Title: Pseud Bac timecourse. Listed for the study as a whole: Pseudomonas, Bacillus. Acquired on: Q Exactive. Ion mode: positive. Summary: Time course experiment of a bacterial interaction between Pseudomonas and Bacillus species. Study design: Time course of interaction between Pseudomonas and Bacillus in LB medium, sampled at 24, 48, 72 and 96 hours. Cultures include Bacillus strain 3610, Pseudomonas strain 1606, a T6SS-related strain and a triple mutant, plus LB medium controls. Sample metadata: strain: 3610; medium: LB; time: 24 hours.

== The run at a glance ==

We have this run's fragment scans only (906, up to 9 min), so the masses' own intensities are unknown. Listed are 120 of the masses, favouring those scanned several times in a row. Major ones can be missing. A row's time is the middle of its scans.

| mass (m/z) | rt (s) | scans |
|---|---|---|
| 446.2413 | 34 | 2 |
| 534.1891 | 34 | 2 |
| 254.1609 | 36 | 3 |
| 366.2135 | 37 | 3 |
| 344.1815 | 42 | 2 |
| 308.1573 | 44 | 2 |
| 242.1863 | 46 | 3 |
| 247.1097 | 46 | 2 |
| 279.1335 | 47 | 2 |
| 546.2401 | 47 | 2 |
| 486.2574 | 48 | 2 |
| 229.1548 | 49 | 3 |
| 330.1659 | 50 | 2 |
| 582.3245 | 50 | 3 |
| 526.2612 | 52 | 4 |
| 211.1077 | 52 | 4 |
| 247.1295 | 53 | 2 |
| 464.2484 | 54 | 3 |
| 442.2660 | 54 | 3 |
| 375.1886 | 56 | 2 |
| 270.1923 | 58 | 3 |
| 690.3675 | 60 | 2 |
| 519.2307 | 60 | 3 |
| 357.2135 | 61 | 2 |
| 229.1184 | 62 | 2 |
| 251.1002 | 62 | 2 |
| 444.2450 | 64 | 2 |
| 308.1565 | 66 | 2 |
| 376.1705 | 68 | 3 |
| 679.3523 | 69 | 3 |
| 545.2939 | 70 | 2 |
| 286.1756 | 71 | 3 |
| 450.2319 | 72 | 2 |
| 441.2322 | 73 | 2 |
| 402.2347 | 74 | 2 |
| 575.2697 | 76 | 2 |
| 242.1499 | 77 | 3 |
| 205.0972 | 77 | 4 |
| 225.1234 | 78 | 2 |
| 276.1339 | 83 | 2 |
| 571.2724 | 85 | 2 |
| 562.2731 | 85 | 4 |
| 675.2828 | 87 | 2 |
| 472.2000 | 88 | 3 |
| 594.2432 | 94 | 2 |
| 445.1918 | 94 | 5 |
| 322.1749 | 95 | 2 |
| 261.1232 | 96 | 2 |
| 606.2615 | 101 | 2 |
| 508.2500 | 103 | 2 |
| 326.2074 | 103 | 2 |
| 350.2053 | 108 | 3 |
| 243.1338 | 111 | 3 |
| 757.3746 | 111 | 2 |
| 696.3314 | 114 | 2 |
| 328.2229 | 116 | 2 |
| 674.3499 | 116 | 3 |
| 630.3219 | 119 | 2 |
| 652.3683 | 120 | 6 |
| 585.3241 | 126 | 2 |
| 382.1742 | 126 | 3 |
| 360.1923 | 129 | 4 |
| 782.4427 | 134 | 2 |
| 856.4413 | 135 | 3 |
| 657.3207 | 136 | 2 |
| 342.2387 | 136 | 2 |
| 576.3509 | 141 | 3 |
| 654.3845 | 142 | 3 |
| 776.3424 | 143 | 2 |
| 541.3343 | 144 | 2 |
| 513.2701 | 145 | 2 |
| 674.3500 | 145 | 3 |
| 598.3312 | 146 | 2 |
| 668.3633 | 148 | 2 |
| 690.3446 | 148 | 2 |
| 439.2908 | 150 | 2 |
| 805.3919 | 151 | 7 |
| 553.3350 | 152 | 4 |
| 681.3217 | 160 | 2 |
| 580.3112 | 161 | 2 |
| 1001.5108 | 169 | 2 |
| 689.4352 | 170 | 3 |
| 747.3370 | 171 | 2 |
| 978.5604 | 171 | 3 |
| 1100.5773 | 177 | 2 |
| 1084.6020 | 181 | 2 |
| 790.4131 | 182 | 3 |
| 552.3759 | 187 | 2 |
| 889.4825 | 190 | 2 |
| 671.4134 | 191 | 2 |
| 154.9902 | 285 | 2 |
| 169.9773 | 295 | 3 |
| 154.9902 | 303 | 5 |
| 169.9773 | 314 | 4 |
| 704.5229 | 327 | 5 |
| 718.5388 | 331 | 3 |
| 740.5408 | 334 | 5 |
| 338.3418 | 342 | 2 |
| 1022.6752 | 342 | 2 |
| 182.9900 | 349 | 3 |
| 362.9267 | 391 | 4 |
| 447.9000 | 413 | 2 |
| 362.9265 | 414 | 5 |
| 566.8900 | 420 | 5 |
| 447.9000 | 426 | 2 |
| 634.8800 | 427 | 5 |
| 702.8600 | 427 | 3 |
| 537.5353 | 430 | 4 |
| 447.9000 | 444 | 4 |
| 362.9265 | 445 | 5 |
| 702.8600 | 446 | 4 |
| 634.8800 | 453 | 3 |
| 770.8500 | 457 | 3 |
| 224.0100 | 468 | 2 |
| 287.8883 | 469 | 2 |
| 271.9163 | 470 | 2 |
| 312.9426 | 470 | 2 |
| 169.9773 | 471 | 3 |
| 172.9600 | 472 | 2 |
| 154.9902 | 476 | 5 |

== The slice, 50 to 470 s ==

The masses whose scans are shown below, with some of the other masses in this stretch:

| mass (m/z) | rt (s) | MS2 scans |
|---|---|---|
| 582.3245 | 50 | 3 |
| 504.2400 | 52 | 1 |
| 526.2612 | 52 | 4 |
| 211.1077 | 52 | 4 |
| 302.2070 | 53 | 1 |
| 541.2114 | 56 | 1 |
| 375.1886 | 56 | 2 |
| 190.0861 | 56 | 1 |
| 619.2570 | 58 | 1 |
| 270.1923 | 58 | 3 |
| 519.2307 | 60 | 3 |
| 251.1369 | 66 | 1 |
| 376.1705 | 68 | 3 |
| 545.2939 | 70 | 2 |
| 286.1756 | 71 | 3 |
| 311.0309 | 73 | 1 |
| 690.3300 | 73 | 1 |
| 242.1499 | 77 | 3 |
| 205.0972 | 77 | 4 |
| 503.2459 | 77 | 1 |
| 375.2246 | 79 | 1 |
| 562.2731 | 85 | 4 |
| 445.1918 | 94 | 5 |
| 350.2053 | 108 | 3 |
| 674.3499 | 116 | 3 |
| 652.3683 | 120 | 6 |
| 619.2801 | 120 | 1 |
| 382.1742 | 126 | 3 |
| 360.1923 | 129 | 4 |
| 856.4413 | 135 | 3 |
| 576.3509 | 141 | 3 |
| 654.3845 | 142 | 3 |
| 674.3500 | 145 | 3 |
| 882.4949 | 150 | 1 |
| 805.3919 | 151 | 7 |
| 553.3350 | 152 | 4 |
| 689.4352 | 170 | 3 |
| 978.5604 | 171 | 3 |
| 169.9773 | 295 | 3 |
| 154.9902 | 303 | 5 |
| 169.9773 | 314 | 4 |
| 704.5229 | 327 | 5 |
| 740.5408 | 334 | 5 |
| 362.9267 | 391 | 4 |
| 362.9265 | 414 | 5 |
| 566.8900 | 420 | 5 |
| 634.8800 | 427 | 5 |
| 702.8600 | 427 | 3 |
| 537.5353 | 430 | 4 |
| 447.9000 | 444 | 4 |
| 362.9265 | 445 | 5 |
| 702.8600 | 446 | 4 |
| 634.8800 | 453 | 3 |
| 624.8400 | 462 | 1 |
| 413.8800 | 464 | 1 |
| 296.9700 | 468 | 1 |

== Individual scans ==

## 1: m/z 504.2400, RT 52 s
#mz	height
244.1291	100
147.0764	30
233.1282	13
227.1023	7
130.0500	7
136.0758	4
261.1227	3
Ranked ion formulas (unconfirmed): C18H38N3O13+, score 0.75. Assuming C18H38N3O13+: fragment formulas: 244.1291 C10H18N3O4+, 233.1282 C13H17N2O2+, 227.1023 C10H15N2O4+, 147.0764 C5H11N2O3+, 136.0758 C8H10NO+, 130.0500 C5H8NO3+. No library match.

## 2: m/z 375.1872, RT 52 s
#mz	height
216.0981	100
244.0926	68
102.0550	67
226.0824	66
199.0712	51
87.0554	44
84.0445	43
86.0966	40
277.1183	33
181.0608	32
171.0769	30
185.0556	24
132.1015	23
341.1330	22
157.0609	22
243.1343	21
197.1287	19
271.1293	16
[M+H]+ of C15H26N4O7; a weak lead is Asn-Glu-Ile, CCC(C)C(NC(=O)C(CCC(=O)O)NC(=O)C(N)CC(N)=O)C(=O)O or something close to it. Confidence 0.50.
Fragment ions: 277.1183 = C14H17N2O4+; 271.1293 = C12H19N2O5+; 244.0926 = C9H14N3O5+; 243.1343 = C11H19N2O4+; 226.0824 = C9H12N3O4+; 216.0981 = C8H14N3O4+; 199.0712 = C8H11N2O4+; 197.1287 = C10H17N2O2+; 185.0556 = C7H9N2O4+; 181.0608 = C8H9N2O3+; 171.0769 = C7H11N2O3+; 157.0609 = C6H9N2O3+; 132.1015 = C6H14NO2+; 102.0550 = C4H8NO2+; 87.0554 = C3H7N2O+; 86.0966 = C5H12N+; 84.0445 = C4H6NO+
Chance of each structure for C15H26N4O7 [M+H]+: Asn-Glu-Ile, CCC(C)C(NC(=O)C(CCC(=O)O)NC(=O)C(N)CC(N)=O)C(=O)O (0.07); Asn-Glu-Leu, CC(C)CC(NC(=O)C(CCC(=O)O)NC(=O)C(N)CC(N)=O)C(=O)O (0.06); other (0.87)

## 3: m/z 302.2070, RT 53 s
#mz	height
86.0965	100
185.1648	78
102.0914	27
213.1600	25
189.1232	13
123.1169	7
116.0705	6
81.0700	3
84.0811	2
Likely formula C14H27N3O4 ([M+H]+, ion C14H28N3O4+). Confidence 0.96. Likely class: Polypeptides.
Fragment ions: 213.1600 = C11H21N2O2+ loss of C3H7NO2; 189.1232 = C8H17N2O3+; 185.1648 = C10H21N2O+; 123.1169 = C9H15+; 116.0705 = C5H10NO2+; 102.0914 = C5H12NO+; 86.0965 = C5H12N+

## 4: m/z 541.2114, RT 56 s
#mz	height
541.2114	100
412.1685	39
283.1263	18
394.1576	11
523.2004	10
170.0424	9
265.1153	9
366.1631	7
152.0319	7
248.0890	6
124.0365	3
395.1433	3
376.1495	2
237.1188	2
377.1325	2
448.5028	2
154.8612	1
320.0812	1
Likely formula C21H34N4O11 ([M+Na]+, ion C21H34N4NaO11+). Confidence 0.98. Likely class: Polypeptides.
Fragment ions: 541.2114 = C21H34N4NaO11+ precursor; 523.2004 = C21H32N4NaO10+ loss of H2O; 412.1685 = C16H27N3NaO8+; 395.1433 = C16H24N2NaO8+; 394.1576 = C16H25N3NaO7+; 377.1325 = C16H22N2NaO7+; 376.1495 = C18H22N3O6+; 366.1631 = C15H25N3NaO6+; 283.1263 = C11H20N2NaO5+; 265.1153 = C11H18N2NaO4+; 248.0890 = C11H15NNaO4+; 237.1188 = C7H17N4O5+; 170.0424 = C5H9NNaO4+; 152.0319 = C5H7NNaO3+; 124.0365 = C4H7NNaO2+

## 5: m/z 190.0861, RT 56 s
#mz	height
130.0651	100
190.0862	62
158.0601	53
Likely formula C11H11NO2 ([M+H]+, ion C11H12NO2+). Confidence 0.95.
Fragment ions: 190.0862 = C11H12NO2+ precursor; 158.0601 = C10H8NO+ loss of CH4O; 130.0651 = C9H8N+ loss of C2H4O2
Chance of each structure for C11H11NO2 [M+H]+: 5-(methoxymethyl)quinolin-8-ol, COCc1ccc(O)c2ncccc12 (0.10); other (0.90)

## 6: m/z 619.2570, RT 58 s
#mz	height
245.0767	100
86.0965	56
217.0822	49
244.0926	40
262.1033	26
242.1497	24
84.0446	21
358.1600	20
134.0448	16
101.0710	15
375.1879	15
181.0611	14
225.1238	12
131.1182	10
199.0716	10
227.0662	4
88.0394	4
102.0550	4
Likely formula C24H38N6O13 ([M+H]+, ion C24H39N6O13+). Confidence 1.00. Likely class: Carboxylic acids and derivatives.
Fragment ions: 375.1879 = C15H27N4O7+; 358.1600 = C15H24N3O7+; 262.1033 = C9H16N3O6+; 245.0767 = C9H13N2O6+; 244.0926 = C9H14N3O5+; 242.1497 = C11H20N3O3+; 227.0662 = C9H11N2O5+; 225.1238 = C11H17N2O3+; 217.0822 = C8H13N2O5+; 199.0716 = C8H11N2O4+; 181.0611 = C8H9N2O3+; 134.0448 = C4H8NO4+; 131.1182 = C6H15N2O+; 101.0710 = C4H9N2O+; 86.0965 = C5H12N+; 84.0446 = C4H6NO+
Chance of each structure for C24H38N6O13 [M+H]+: CC(C)CC(NC(=O)C(CCC(=O)O)NC(=O)C(N)CC(=O)O)C(=O)NC(CCC(N)=O)C(=O)NC(CC(=O)O)C(=O)O (in silico) (0.16); other (0.84)

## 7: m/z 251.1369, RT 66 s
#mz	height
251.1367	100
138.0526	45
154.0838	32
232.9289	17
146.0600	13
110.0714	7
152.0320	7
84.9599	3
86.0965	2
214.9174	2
Composition C11H20N2NaO3+; not identified further. Confidence 0.99. Likely class: Carboxylic acids and derivatives. May be an in-source fragment.
Fragment ions: 251.1367 = C11H20N2NaO3+ precursor; 154.0838 = C6H13NNaO2+ loss of C5H7NO; 152.0320 = C5H7NNaO3+ loss of C6H13N; 146.0600 = C9H8NO+; 138.0526 = C5H9NNaO2+; 86.0965 = C5H12N+

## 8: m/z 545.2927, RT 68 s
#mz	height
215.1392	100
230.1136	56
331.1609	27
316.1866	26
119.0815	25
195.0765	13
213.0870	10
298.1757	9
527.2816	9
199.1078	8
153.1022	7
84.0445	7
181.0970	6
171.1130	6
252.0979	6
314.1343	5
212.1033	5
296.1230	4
Likely formula C23H40N6O9 ([M+H]+, ion C23H41N6O9+). Confidence 0.98. Likely class: Carboxylic acids and derivatives.
Fragment ions: 527.2816 = C23H39N6O8+ loss of H2O; 331.1609 = C13H23N4O6+; 316.1866 = C14H26N3O5+; 314.1343 = C13H20N3O6+; 298.1757 = C14H24N3O4+; 252.0979 = C11H14N3O4+; 230.1136 = C9H16N3O4+; 215.1392 = C10H19N2O3+; 213.0870 = C9H13N2O4+; 212.1033 = C9H14N3O3+; 199.1078 = C9H15N2O3+; 195.0765 = C9H11N2O3+; 181.0970 = C9H13N2O2+; 171.1130 = C8H15N2O2+; 153.1022 = C8H13N2O+; 119.0815 = C4H11N2O2+; 84.0445 = C4H6NO+
Chance of each structure for C23H40N6O9 [M+H]+: CC(C)C(NC(=O)C1CCCN1C(=O)C(NC(=O)C(CCC(N)=O)NC(=O)C(N)C(C)O)C(C)O)C(=O)O (in silico) (0.22); other (0.78)

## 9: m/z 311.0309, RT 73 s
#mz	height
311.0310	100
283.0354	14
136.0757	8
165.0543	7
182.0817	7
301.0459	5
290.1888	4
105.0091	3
Mass differences fit CO to 283.0354. No formula scored well. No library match.

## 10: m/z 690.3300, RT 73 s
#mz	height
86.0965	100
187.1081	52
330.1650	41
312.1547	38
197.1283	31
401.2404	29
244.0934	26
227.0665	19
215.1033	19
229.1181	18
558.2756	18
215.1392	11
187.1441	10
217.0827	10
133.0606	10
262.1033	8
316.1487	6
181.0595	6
Likely formula C28H47N7O13 ([M+H]+, ion C28H48N7O13+). Confidence 0.96.
Fragment ions: 558.2756 = C24H40N5O10+; 401.2404 = C18H33N4O6+; 312.1547 = C14H22N3O5+; 262.1033 = C9H16N3O6+; 229.1181 = C10H17N2O4+; 227.0665 = C9H11N2O5+; 215.1392 = C10H19N2O3+; 197.1283 = C10H17N2O2+; 187.1441 = C9H19N2O2+; 187.1081 = C8H15N2O3+; 133.0606 = C4H9N2O3+; 86.0965 = C5H12N+

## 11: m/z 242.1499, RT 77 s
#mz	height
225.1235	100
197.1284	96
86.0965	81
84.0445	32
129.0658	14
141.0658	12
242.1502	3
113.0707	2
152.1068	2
Composition C11H20N3O3+; not identified further. Confidence 1.00. Likely class: Carboxylic acids and derivatives.
Fragment ions: 242.1502 = C11H20N3O3+ precursor; 225.1235 = C11H17N2O3+ loss of NH3; 197.1284 = C10H17N2O2+ loss of CH3NO; 141.0658 = C6H9N2O2+; 129.0658 = C5H9N2O2+; 86.0965 = C5H12N+; 84.0445 = C4H6NO+

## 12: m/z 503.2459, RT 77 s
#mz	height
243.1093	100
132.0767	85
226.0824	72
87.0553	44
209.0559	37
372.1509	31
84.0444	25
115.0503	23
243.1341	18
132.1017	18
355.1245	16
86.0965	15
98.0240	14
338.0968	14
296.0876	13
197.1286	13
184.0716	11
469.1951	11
Likely formula C20H34N6O9 ([M+H]+, ion C20H35N6O9+). Confidence 0.99. Likely class: Polypeptides.
Fragment ions: 372.1509 = C14H22N5O7+; 355.1245 = C14H19N4O7+; 296.0876 = C12H14N3O6+; 243.1341 = C11H19N2O4+; 243.1093 = C9H15N4O4+; 226.0824 = C9H12N3O4+; 209.0559 = C9H9N2O4+; 197.1286 = C10H17N2O2+; 184.0716 = C7H10N3O3+; 132.1017 = C6H14NO2+; 132.0767 = C4H10N3O2+; 115.0503 = C4H7N2O2+; 98.0240 = C4H4NO2+; 87.0553 = C3H7N2O+; 86.0965 = C5H12N+; 84.0444 = C4H6NO+
Chance of each structure for C20H34N6O9 [M+H]+: CC(C)CC(NC(=O)C(CCC(=O)O)NC(=O)C(CCC(N)=O)NC(=O)C(N)CC(N)=O)C(=O)O (in silico) (0.08); CCC(C)C(NC(=O)C(CCC(=O)O)NC(=O)C(CCC(N)=O)NC(=O)C(N)CC(N)=O)C(=O)O (in silico) (0.03); other (0.89)

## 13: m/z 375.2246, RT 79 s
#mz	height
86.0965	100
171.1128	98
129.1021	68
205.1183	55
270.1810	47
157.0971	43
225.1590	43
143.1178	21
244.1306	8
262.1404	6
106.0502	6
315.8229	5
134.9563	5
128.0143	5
Likely formula C16H30N4O6 ([M+H]+, ion C16H31N4O6+). Confidence 1.00. Likely class: Polypeptides.
Fragment ions: 270.1810 = C13H24N3O3+; 262.1404 = C10H20N3O5+; 225.1590 = C12H21N2O2+; 205.1183 = C8H17N2O4+; 171.1128 = C8H15N2O2+; 157.0971 = C7H13N2O2+; 143.1178 = C7H15N2O+; 129.1021 = C6H13N2O+; 106.0502 = C3H8NO3+; 86.0965 = C5H12N+
Chance of each structure for C16H30N4O6 [M+H]+: CCC(C)C(N)C(=O)NCC(=O)NC(C(=O)NC(CO)C(=O)O)C(C)C (in silico) (0.06); CC(C)CC(N)C(=O)NCC(=O)NC(C(=O)NC(CO)C(=O)O)C(C)C (in silico) (0.05); other (0.89)

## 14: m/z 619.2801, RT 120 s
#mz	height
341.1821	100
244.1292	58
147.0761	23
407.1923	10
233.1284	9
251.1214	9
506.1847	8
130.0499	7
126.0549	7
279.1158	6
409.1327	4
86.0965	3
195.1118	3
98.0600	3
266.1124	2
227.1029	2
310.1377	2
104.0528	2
Fragments with one fitting formula: 147.0761 C5H11N2O3+, 130.0499 C5H8NO3+, 126.0549 C6H8NO2+. Ranked ion formulas (unconfirmed): C30H43N4O8S+, score 0.16. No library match.

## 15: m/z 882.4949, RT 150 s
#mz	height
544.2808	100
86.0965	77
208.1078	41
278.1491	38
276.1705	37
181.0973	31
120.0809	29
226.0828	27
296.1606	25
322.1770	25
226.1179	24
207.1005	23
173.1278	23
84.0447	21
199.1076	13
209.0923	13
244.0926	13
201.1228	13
Fragments with one fitting formula: 120.0809 C8H10N+, 86.0965 C5H12N+, 84.0447 C4H6NO+. No formula scored well. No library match.

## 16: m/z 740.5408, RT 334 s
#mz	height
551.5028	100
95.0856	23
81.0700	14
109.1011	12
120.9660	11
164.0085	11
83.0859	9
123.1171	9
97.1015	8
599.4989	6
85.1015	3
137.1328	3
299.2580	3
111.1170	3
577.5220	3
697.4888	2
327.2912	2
Level 3: PG 32:0 | C38H75O10P | [M+NH4]+.
Fragment ions: 551.5028 = C35H67O4+; 123.1171 = C9H15+; 109.1011 = C8H13+; 97.1015 = C7H13+; 95.0856 = C7H11+; 83.0859 = C6H11+; 81.0700 = C6H9+

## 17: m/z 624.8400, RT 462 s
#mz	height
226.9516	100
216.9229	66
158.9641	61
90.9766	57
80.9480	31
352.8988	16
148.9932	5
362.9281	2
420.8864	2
Reads as inorganic or metal-containing ion. Confidence 0.80.

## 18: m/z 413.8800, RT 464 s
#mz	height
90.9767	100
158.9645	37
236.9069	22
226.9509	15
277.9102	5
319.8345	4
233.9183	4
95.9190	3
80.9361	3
Reads as inorganic or metal-containing ion. Confidence 0.80.

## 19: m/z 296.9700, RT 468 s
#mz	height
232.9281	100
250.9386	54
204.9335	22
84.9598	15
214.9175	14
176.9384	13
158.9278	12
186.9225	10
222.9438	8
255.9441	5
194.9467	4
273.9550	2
Reads as inorganic or metal-containing ion. Confidence 0.80.

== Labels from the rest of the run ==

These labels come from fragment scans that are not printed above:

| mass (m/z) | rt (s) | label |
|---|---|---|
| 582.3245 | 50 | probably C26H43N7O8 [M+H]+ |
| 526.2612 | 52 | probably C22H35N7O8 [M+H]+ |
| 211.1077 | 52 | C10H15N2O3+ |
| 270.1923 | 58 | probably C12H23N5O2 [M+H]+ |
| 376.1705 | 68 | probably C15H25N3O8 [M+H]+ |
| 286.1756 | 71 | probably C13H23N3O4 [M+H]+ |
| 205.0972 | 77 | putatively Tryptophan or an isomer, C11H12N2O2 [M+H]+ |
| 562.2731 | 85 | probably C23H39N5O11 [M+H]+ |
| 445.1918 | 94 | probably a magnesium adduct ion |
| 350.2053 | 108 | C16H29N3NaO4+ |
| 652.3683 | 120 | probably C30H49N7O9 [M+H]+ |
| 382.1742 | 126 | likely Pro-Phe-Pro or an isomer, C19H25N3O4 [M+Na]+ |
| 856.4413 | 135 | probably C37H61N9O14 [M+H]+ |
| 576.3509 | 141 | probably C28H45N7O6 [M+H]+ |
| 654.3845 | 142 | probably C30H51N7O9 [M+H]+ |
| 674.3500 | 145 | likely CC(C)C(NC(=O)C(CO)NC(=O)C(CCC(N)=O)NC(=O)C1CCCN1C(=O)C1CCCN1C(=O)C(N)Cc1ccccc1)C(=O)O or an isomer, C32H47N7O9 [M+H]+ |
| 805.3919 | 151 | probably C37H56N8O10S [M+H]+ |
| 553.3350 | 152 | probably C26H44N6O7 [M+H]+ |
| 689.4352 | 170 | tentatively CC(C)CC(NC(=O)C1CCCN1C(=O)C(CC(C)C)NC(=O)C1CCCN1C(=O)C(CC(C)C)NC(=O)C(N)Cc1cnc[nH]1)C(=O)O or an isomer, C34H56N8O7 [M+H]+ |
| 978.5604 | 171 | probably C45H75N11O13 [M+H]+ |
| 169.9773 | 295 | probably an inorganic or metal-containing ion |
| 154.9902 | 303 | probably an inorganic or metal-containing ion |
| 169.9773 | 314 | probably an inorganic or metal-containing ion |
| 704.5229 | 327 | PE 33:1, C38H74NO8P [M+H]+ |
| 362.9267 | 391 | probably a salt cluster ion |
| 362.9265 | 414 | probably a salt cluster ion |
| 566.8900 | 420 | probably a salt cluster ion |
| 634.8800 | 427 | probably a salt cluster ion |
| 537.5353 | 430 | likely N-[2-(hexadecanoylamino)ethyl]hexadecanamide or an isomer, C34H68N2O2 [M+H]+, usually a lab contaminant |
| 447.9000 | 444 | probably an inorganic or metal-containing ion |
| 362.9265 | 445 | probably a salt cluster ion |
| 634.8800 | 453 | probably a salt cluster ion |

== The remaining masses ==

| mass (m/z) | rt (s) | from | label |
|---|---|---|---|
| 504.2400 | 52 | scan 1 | unknown |
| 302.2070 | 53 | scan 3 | probably C14H27N3O4 [M+H]+ |
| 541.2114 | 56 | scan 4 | probably C21H34N4O11 [M+Na]+ |
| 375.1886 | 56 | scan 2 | tentatively Asn-Glu-Ile or an isomer, C15H26N4O7 [M+H]+ |
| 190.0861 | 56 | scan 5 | probably C11H11NO2 [M+H]+ |
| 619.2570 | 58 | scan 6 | probably C24H38N6O13 [M+H]+ |
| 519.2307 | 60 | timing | probably [M+H]+ of the molecule that gives 541.2114 (C21H34N4O11) |
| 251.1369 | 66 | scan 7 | C11H20N2NaO3+ |
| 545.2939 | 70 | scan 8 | probably C23H40N6O9 [M+H]+ |
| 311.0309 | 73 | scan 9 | unknown |
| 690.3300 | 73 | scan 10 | probably C28H47N7O13 [M+H]+ |
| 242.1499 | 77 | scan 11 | C11H20N3O3+ |
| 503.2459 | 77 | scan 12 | probably C20H34N6O9 [M+H]+ |
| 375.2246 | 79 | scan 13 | probably C16H30N4O6 [M+H]+ |
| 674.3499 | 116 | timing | probably [M+Na]+ of the molecule that gives 652.3683 (C30H49N7O9) |
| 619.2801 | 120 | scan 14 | unknown |
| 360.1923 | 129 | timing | probably [M+H]+ of the molecule that gives 382.1742 (likely Pro-Phe-Pro or an isomer) |
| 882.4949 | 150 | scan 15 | unknown |
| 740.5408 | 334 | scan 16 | PG 32:0 or its isomer BMP, C38H75O10P [M+NH4]+ |
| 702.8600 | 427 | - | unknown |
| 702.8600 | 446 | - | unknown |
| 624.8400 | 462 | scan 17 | probably an inorganic or metal-containing ion |
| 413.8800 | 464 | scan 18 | probably an inorganic or metal-containing ion |
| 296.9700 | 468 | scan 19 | probably an inorganic or metal-containing ion |

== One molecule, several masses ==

- At 56 s, 2 masses probably come from one molecule, C21H34N4O11: 541.2114 [M+Na]+ and 519.2307 [M+H]+.
- At 120 s, 2 masses probably come from one molecule, C30H49N7O9: 652.3683 [M+H]+ and 674.3499 [M+Na]+.
- At 126 s, 2 masses probably come from one molecule, likely Pro-Phe-Pro or an isomer (C19H25N3O4): 382.1742 [M+Na]+ and 360.1923 [M+H]+.